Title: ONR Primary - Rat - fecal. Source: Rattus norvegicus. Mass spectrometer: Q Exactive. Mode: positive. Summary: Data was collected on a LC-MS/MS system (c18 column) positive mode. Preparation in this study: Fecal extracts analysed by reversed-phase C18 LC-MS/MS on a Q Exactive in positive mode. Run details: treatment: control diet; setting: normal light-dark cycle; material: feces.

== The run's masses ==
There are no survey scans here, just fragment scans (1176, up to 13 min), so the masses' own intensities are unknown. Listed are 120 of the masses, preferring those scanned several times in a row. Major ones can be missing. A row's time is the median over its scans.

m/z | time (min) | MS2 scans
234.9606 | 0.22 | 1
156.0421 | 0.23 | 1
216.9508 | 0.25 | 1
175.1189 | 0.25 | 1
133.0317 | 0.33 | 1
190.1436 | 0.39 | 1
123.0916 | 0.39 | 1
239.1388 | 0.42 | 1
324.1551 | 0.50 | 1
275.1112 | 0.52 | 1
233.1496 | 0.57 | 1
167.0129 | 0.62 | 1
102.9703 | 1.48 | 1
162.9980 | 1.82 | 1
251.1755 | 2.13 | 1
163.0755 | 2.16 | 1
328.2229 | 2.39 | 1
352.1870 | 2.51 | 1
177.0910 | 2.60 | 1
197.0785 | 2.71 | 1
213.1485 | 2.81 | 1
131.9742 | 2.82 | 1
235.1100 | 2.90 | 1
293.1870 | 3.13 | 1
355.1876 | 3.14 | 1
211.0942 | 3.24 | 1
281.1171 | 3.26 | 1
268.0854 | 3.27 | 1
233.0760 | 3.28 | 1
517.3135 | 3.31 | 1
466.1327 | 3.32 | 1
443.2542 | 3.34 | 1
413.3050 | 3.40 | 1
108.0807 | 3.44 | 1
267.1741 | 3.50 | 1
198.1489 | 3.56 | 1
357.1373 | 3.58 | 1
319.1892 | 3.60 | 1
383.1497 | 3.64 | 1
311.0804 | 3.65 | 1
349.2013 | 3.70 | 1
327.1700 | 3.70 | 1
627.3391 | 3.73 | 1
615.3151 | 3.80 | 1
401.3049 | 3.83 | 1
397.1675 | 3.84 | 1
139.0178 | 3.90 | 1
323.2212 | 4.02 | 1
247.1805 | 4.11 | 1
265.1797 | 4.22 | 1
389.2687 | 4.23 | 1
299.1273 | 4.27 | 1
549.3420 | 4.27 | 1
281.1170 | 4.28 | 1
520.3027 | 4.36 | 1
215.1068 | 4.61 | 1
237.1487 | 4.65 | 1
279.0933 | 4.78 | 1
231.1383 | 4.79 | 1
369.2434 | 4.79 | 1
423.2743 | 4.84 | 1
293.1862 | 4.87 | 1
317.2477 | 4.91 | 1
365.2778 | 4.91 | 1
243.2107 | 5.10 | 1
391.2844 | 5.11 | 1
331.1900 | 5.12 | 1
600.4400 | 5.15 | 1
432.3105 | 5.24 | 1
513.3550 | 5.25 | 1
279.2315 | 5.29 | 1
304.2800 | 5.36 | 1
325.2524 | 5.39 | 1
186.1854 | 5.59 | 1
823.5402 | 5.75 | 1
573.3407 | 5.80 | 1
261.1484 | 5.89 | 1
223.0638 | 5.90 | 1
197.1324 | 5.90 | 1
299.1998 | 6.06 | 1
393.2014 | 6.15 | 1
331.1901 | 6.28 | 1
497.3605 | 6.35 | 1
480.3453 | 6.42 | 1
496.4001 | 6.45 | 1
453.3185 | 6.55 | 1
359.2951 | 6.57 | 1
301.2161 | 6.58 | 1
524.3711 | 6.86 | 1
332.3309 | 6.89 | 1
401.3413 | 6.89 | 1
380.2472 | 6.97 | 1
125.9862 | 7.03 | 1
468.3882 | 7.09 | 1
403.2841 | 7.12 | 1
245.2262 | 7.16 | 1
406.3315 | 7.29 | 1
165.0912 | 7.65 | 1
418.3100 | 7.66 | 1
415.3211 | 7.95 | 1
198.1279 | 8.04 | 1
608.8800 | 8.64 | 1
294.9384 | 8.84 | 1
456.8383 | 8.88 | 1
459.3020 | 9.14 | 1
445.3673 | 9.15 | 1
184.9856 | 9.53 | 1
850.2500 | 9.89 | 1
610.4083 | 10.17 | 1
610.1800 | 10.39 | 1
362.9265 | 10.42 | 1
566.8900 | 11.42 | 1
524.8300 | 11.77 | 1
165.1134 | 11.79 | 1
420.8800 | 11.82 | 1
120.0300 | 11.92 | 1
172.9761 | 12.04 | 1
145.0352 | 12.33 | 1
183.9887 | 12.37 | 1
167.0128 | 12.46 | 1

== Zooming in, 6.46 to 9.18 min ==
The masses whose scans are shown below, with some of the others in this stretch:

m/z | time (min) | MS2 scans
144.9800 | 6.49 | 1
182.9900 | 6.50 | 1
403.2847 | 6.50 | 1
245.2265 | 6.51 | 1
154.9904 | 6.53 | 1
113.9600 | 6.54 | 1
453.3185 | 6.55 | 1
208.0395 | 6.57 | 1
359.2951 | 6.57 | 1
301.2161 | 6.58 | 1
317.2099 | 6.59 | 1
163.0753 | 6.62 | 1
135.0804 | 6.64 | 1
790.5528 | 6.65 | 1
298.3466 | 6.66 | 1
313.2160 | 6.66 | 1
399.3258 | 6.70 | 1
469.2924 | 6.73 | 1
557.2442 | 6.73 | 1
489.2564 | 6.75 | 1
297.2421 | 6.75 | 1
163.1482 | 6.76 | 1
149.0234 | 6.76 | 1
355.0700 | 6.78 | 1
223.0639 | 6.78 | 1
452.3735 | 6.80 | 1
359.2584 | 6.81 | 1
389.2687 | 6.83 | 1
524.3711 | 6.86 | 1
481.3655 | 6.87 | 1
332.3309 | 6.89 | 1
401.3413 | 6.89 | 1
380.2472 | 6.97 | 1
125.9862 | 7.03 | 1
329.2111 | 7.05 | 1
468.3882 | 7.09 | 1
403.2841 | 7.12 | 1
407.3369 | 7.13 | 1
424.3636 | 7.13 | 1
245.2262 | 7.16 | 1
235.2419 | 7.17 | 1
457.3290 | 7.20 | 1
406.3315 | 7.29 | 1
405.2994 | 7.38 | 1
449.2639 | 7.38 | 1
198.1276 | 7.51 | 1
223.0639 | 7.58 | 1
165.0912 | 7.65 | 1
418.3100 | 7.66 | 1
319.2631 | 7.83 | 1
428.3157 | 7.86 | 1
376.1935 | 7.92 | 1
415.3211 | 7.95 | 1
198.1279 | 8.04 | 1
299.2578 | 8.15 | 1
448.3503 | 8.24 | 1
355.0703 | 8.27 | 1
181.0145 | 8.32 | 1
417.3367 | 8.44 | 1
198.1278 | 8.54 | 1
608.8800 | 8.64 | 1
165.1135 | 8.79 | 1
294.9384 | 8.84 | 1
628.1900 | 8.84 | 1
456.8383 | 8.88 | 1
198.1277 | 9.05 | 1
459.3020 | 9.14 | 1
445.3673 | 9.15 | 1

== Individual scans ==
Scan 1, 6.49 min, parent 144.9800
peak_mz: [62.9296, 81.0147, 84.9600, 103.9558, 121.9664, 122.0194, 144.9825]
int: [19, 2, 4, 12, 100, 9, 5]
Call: Likely inorganic or metal-containing ion. Estimated probability 0.80.

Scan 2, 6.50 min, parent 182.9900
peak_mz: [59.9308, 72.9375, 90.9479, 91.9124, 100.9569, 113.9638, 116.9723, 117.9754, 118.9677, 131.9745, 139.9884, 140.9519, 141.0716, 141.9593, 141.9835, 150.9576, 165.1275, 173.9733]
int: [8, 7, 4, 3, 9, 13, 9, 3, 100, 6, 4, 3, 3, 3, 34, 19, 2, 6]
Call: Likely inorganic or metal-containing ion. Estimated probability 0.80.

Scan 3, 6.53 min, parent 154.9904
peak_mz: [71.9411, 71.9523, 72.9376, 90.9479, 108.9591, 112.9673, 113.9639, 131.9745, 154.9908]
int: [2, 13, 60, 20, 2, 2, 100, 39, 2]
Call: Likely inorganic or metal-containing ion. Estimated probability 0.80.

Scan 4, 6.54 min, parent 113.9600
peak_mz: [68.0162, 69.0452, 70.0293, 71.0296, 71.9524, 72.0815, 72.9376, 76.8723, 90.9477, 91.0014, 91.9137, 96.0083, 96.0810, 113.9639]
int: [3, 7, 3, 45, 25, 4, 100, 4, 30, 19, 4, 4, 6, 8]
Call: No annotation.

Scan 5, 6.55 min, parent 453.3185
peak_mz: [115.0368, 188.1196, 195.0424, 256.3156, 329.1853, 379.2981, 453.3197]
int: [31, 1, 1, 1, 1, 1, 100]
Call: Ion C24H46NaO6+, likely [M+Na]+ of C24H46O6; structure open. Estimated probability 0.70.
Assigned peaks:
- 453.3197 C24H46NaO6+ precursor
- 115.0368 C3H8NaO3+

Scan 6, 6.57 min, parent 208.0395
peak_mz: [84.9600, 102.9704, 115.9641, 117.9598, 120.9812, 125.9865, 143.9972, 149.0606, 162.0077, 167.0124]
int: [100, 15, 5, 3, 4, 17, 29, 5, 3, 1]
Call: Probably not a sample metabolite as such: calcium adduct ion, CaC7H10N3O2+. Estimated probability 0.80.

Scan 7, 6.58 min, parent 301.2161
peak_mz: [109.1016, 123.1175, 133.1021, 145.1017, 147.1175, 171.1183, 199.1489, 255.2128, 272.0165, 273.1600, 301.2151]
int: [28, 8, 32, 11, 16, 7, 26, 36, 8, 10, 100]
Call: Ion formula C20H29O2+; adduct and structure open. Estimated probability 1.00.
Assigned peaks:
- 301.2151 C20H29O2+ precursor
- 199.1489 C15H19+ (C5H10O2 lost)
- 147.1175 C11H15+ (C9H14O2 lost)
- 145.1017 C11H13+ (C9H16O2 lost)
- 133.1021 C10H13+ (C10H16O2 lost)
- 123.1175 C9H15+ (C11H14O2 lost)
- 109.1016 C8H13+ (C12H16O2 lost)

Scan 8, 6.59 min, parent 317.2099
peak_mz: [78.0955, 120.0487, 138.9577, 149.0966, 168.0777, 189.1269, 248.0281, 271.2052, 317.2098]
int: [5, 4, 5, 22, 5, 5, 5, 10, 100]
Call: Ion formula probably C20H29O3+. This scan alone may not settle the call. Estimated probability 0.88.
Assigned peaks:
- 317.2098 C20H29O3+ precursor
- 271.2052 C19H27O+ (CH2O2 lost)
- 189.1269 C13H17O+ (C7H12O2 lost)
- 168.0777 C9H12O3+•
- 149.0966 C10H13O+ (C10H16O2 lost)
Structure candidates for C20H30O4 [M+H-H2O]+, most likely first:
- CC(C)C1(O)C=C2C(=O)CC3C(C)(C(=O)O)CCCC3(C)C2CC1, p=0.14
- not listed, p=0.86

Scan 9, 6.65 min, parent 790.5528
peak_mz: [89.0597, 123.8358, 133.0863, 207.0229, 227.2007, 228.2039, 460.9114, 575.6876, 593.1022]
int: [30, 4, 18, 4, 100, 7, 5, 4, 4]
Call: [M+NH4]+ of C38H76O15; probably CCCCCCCCCCCC(=O)OCCOCCOCCOCCOCCOCCOCCOCCOCCOCCOCCOCCOCCO or a near isomer. Estimated probability 0.72. Class: Fatty Acyls.
Assigned peaks:
- 227.2007 C14H27O2+
- 133.0863 C6H13O3+
- 89.0597 C4H9O2+

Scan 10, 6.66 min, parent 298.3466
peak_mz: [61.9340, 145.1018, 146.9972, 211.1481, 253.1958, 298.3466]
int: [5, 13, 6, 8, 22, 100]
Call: Ion formula probably C20H44N+.

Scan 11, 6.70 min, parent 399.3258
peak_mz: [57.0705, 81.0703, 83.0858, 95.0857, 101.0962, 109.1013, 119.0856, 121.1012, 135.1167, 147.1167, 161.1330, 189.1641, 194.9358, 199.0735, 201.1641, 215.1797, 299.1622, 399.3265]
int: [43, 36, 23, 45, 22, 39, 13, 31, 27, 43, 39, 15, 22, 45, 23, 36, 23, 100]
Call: Ion C27H43O2+, likely [M+H-2H2O]+ of C27H46O4; structure open. Estimated probability 0.71. Class: Steroids and steroid derivatives.
Assigned peaks:
- 399.3265 C27H43O2+ precursor
- 215.1797 C16H23+ (C11H20O2 lost)
- 201.1641 C15H21+ (C12H22O2 lost)
- 189.1641 C14H21+
- 161.1330 C12H17+
- 147.1167 C11H15+
- 135.1167 C10H15+
- 121.1012 C9H13+
- 119.0856 C9H11+
- 109.1013 C8H13+
- 101.0962 C6H13O+
- 95.0857 C7H11+
- 83.0858 C6H11+
- 81.0703 C6H9+
- 57.0705 C4H9+
Structure candidates, most likely first:
- 3beta,7beta-Dihydroxy-5beta-cholestan-26-oic acid, CC(CCCC(C)C1CCC2C3C(O)CC4CC(O)CCC4(C)C3CCC12C)C(=O)O as [M+H-2H2O]+, p=0.20
- 3-hydroxy-5-cholestenoic acid, CC(CCCC(C)C1CCC2C3CC=C4CC(O)CCC4(C)C3CCC12C)C(=O)O as [M+H-H2O]+, p=0.20
- not listed, p=0.60

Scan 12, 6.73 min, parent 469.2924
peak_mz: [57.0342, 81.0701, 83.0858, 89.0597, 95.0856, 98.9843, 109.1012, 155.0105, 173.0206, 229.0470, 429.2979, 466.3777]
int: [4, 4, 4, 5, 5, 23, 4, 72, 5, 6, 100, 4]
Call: Tentatively the lipid LPG O-16:1 (C22H45O8P, [M+H]+). Estimated probability 0.65.
Assigned peaks:
- 229.0470 C6H14O7P+
- 173.0206 C3H10O6P+
- 155.0105 C3H8O5P+
- 98.9843 H4O4P+
- 95.0856 C7H11+
- 89.0597 C4H9O2+
- 83.0858 C6H11+
- 81.0701 C6H9+

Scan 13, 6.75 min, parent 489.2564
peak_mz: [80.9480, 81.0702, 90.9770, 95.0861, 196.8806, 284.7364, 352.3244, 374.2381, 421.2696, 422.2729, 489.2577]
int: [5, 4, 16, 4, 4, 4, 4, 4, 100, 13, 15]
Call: Candidate ion formulas, none certain: C30H37N2O2S+, score 0.23.

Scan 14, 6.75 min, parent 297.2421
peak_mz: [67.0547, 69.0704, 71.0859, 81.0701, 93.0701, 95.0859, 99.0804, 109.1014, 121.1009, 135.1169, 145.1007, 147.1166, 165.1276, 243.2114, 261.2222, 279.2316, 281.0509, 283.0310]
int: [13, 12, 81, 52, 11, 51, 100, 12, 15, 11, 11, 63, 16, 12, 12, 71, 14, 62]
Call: Tentatively the lipid FA 18:2;O (C18H32O3, [M+H]+). Estimated probability 0.66.
Assigned peaks:
- 279.2316 C18H31O2+ (H2O lost)
- 261.2222 C18H29O+ (2 H2O lost)
- 243.2114 C18H27+ (3 H2O lost)
- 165.1276 C11H17O+ (C7H16O2 lost)
- 147.1166 C11H15+
- 145.1007 C11H13+
- 135.1169 C10H15+ (C8H18O3 lost)
- 121.1009 C9H13+ (C9H20O3 lost)
- 109.1014 C8H13+ (C10H20O3 lost)
- 99.0804 C6H11O+ (C12H22O2 lost)
- 95.0859 C7H11+
- 93.0701 C7H9+
- 81.0701 C6H9+
- 71.0859 C5H11+
- 69.0704 C5H9+
- 67.0547 C5H7+

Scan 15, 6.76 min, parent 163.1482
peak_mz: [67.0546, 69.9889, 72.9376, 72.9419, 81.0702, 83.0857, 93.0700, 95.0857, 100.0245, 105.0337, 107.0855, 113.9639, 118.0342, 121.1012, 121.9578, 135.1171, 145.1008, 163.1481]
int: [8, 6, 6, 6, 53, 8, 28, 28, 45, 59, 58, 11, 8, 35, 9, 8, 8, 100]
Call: Ion formula C12H19+; adduct and structure open. Estimated probability 0.99.
Assigned peaks:
- 163.1481 C12H19+ precursor
- 135.1171 C10H15+ (C2H4 lost)
- 121.1012 C9H13+ (C3H6 lost)
- 107.0855 C8H11+ (C4H8 lost)
- 95.0857 C7H11+ (C5H8 lost)
- 93.0700 C7H9+ (C5H10 lost)
- 83.0857 C6H11+ (C6H8 lost)
- 81.0702 C6H9+ (C6H10 lost)
- 67.0546 C5H7+ (C7H12 lost)

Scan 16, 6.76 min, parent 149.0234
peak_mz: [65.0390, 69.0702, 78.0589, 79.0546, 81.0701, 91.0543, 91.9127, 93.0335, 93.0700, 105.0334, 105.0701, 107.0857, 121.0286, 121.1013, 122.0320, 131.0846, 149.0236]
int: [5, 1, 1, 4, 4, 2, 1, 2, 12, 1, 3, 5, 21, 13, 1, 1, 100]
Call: Ion formula C8H5O3+; adduct and structure open.

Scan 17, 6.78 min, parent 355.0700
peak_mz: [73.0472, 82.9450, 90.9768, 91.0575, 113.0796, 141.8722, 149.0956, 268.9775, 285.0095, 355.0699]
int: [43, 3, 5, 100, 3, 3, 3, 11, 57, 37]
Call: Likely siloxane background ion. Estimated probability 0.95.

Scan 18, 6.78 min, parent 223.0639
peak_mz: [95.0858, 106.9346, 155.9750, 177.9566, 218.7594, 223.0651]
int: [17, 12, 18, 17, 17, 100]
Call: Likely inorganic or metal-containing ion. This scan alone may not settle the call. Estimated probability 0.78.

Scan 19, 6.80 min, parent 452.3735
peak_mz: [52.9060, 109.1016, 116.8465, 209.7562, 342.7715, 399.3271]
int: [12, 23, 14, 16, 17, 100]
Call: Ion formula C27H50NO4+; adduct and structure open. Estimated probability 0.96.
Assigned peaks:
- 399.3271 C27H43O2+ (2 H2O + NH3 lost)
- 109.1016 C8H13+

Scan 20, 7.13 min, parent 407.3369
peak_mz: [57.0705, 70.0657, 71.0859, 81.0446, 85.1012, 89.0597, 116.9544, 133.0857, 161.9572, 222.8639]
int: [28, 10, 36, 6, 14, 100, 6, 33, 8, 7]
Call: Small ions: 89.0597 C4H9O2+, 85.1012 C6H13+, 81.0446 C4H5N2+, 71.0859 C5H11+, 70.0657 C4H8N+, 57.0705 C4H9+.

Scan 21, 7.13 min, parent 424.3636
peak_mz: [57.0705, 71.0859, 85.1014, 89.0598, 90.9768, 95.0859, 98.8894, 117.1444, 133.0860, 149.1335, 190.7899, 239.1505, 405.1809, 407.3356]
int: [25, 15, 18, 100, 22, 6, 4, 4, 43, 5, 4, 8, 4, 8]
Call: [M+NH4]+ of C22H46O6; a weak lead is Laureth-5, CCCCCCCCCCCCOCCOCCOCCOCCOCCO or something close to it. Estimated probability 0.67.
Assigned peaks:
- 407.3356 C22H47O6+ (NH3 lost)
- 239.1505 C10H23O6+ (C12H27N lost)
- 149.1335 C11H17+
- 95.0859 C7H11+
- 85.1014 C6H13+
- 71.0859 C5H11+
- 57.0705 C4H9+

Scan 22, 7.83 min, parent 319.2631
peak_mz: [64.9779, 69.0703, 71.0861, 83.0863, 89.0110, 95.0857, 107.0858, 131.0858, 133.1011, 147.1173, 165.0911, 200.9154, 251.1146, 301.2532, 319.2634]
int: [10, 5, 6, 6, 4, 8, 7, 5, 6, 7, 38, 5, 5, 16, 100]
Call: Ion formula probably C21H35O2+. Estimated probability 0.89.
Assigned peaks:
- 319.2634 C21H35O2+ precursor
- 301.2532 C21H33O+ (H2O lost)
- 165.0911 C10H13O2+ (C11H22 lost)
- 147.1173 C11H15+ (C10H20O2 lost)
- 133.1011 C10H13+ (C11H22O2 lost)
- 131.0858 C10H11+ (C11H24O2 lost)
- 107.0858 C8H11+
- 95.0857 C7H11+
- 83.0863 C6H11+
- 71.0861 C5H11+
- 69.0703 C5H9+
Structure candidates for C21H34O2 [M+H]+, most likely first:
- CCCC(C)CCCC1(C)CCc2c(C)c(O)c(C)c(C)c2O1, p=0.07
- 15-Phenylpentadecanoic acid, O=C(O)CCCCCCCCCCCCCCc1ccccc1, p=0.04
- 3alpha-hydroxy-5alpha-pregnan-20-one, CC(=O)C1CCC2C3CCC4CC(O)CCC4(C)C3CCC12C, p=0.04
- not listed, p=0.85

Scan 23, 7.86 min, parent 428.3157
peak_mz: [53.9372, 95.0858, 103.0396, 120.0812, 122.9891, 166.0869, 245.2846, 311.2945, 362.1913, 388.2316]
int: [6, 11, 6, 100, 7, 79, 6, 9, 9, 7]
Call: Ion C27H42NO3+, likely [M+H]+ of C27H41NO3; structure open. Estimated probability 0.93.
Assigned peaks:
- 166.0869 C9H12NO2+
- 120.0812 C8H10N+
- 103.0396 C4H7O3+
- 95.0858 C7H11+

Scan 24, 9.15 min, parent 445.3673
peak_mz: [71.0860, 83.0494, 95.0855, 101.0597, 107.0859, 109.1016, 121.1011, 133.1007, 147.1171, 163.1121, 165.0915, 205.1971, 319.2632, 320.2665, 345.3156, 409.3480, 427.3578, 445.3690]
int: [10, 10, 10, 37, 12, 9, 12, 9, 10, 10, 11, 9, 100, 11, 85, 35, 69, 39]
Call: Ion formula C29H49O3+; adduct and structure open. Estimated probability 0.99.
Assigned peaks:
- 445.3690 C29H49O3+ precursor
- 427.3578 C29H47O2+ (H2O lost)
- 409.3480 C29H45O+ (2 H2O lost)
- 345.3156 C24H41O+ (C5H8O2 lost)
- 319.2632 C21H35O2+ (C8H14O lost)
- 165.0915 C10H13O2+
- 163.1121 C11H15O+
- 147.1171 C11H15+
- 133.1007 C10H13+
- 121.1011 C9H13+
- 109.1016 C8H13+
- 107.0859 C8H11+
- 101.0597 C5H9O2+
- 95.0855 C7H11+
- 83.0494 C5H7O+
- 71.0860 C5H11+

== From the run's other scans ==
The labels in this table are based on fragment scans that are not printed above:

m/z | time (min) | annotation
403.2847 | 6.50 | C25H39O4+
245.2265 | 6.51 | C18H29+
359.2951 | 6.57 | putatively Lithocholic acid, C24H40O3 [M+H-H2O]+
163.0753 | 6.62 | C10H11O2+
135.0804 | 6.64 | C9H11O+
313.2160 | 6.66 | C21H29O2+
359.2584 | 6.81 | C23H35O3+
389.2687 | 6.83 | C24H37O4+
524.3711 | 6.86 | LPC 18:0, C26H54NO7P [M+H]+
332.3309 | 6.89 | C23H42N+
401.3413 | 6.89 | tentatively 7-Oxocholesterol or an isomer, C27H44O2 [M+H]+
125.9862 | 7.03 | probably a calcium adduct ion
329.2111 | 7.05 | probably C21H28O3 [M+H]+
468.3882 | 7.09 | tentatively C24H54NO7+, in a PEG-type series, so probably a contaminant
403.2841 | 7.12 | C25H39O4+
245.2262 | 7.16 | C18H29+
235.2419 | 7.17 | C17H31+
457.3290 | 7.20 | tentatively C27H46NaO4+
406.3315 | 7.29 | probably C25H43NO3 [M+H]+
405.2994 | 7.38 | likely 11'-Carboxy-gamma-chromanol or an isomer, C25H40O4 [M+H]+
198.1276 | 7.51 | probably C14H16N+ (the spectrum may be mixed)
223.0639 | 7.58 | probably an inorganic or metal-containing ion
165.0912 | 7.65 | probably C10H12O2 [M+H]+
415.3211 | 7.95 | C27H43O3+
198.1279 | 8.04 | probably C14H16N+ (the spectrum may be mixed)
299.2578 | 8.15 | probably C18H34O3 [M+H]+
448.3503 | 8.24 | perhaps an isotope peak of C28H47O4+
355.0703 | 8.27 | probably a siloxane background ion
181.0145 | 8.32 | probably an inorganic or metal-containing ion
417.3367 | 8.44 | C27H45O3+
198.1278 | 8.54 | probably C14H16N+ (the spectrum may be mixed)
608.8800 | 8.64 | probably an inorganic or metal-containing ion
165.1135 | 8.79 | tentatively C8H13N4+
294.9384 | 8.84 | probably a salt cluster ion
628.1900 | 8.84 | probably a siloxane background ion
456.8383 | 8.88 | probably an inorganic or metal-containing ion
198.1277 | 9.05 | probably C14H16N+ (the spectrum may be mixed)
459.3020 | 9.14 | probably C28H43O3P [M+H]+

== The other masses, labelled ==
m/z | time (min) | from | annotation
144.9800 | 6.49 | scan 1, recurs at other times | probably an inorganic or metal-containing ion (perhaps background, or a peak's tail)
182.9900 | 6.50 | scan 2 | probably an inorganic or metal-containing ion
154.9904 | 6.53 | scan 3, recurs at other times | probably an inorganic or metal-containing ion (perhaps background, or a peak's tail)
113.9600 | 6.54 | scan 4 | unknown
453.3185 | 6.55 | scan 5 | probably C24H46O6 [M+Na]+
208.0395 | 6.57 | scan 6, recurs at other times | probably a calcium adduct ion (perhaps background, or a peak's tail)
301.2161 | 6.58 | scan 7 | C20H29O2+
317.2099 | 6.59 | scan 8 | tentatively C20H29O3+
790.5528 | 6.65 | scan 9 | likely CCCCCCCCCCCC(=O)OCCOCCOCCOCCOCCOCCOCCOCCOCCOCCOCCOCCOCCO or an isomer, C38H76O15 [M+NH4]+, usually a lab contaminant
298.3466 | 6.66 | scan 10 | tentatively C20H44N+
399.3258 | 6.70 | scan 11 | probably C27H46O4 [M+H-2H2O]+
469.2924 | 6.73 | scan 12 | tentatively LPG O-16:1, C22H45O8P [M+H]+
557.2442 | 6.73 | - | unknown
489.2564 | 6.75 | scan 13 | unknown
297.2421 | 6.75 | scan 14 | tentatively FA 18:2;O, C18H32O3 [M+H]+
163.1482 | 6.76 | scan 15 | C12H19+
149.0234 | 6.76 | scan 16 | probably C8H5O3+
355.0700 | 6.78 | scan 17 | probably a siloxane background ion
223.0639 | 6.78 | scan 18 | probably an inorganic or metal-containing ion
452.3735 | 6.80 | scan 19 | C27H50NO4+
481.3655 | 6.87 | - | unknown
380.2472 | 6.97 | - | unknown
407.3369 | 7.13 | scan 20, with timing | probably [M+H]+ of the molecule that gives 424.3636 (tentatively Laureth-5 or an isomer), usually a lab contaminant
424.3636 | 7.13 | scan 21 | tentatively Laureth-5 or an isomer, C22H46O6 [M+NH4]+, usually a lab contaminant
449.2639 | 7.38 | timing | probably [M+2Na-H]+ of the molecule that gives 405.2994 (likely 11'-Carboxy-gamma-chromanol or an isomer)
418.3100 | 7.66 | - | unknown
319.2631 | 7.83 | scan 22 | tentatively C21H35O2+
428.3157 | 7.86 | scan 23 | probably C27H41NO3 [M+H]+
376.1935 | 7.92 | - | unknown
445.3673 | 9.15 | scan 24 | C29H49O3+

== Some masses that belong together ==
- At 7.13 min, 2 masses probably come from one molecule, tentatively Laureth-5 or an isomer (C22H46O6), usually a lab contaminant: 424.3636 [M+NH4]+ and 407.3369 [M+H]+.
- At 7.38 min, 2 masses probably come from one molecule, likely 11'-Carboxy-gamma-chromanol or an isomer (C25H40O4): 405.2994 [M+H]+ and 449.2639 [M+2Na-H]+.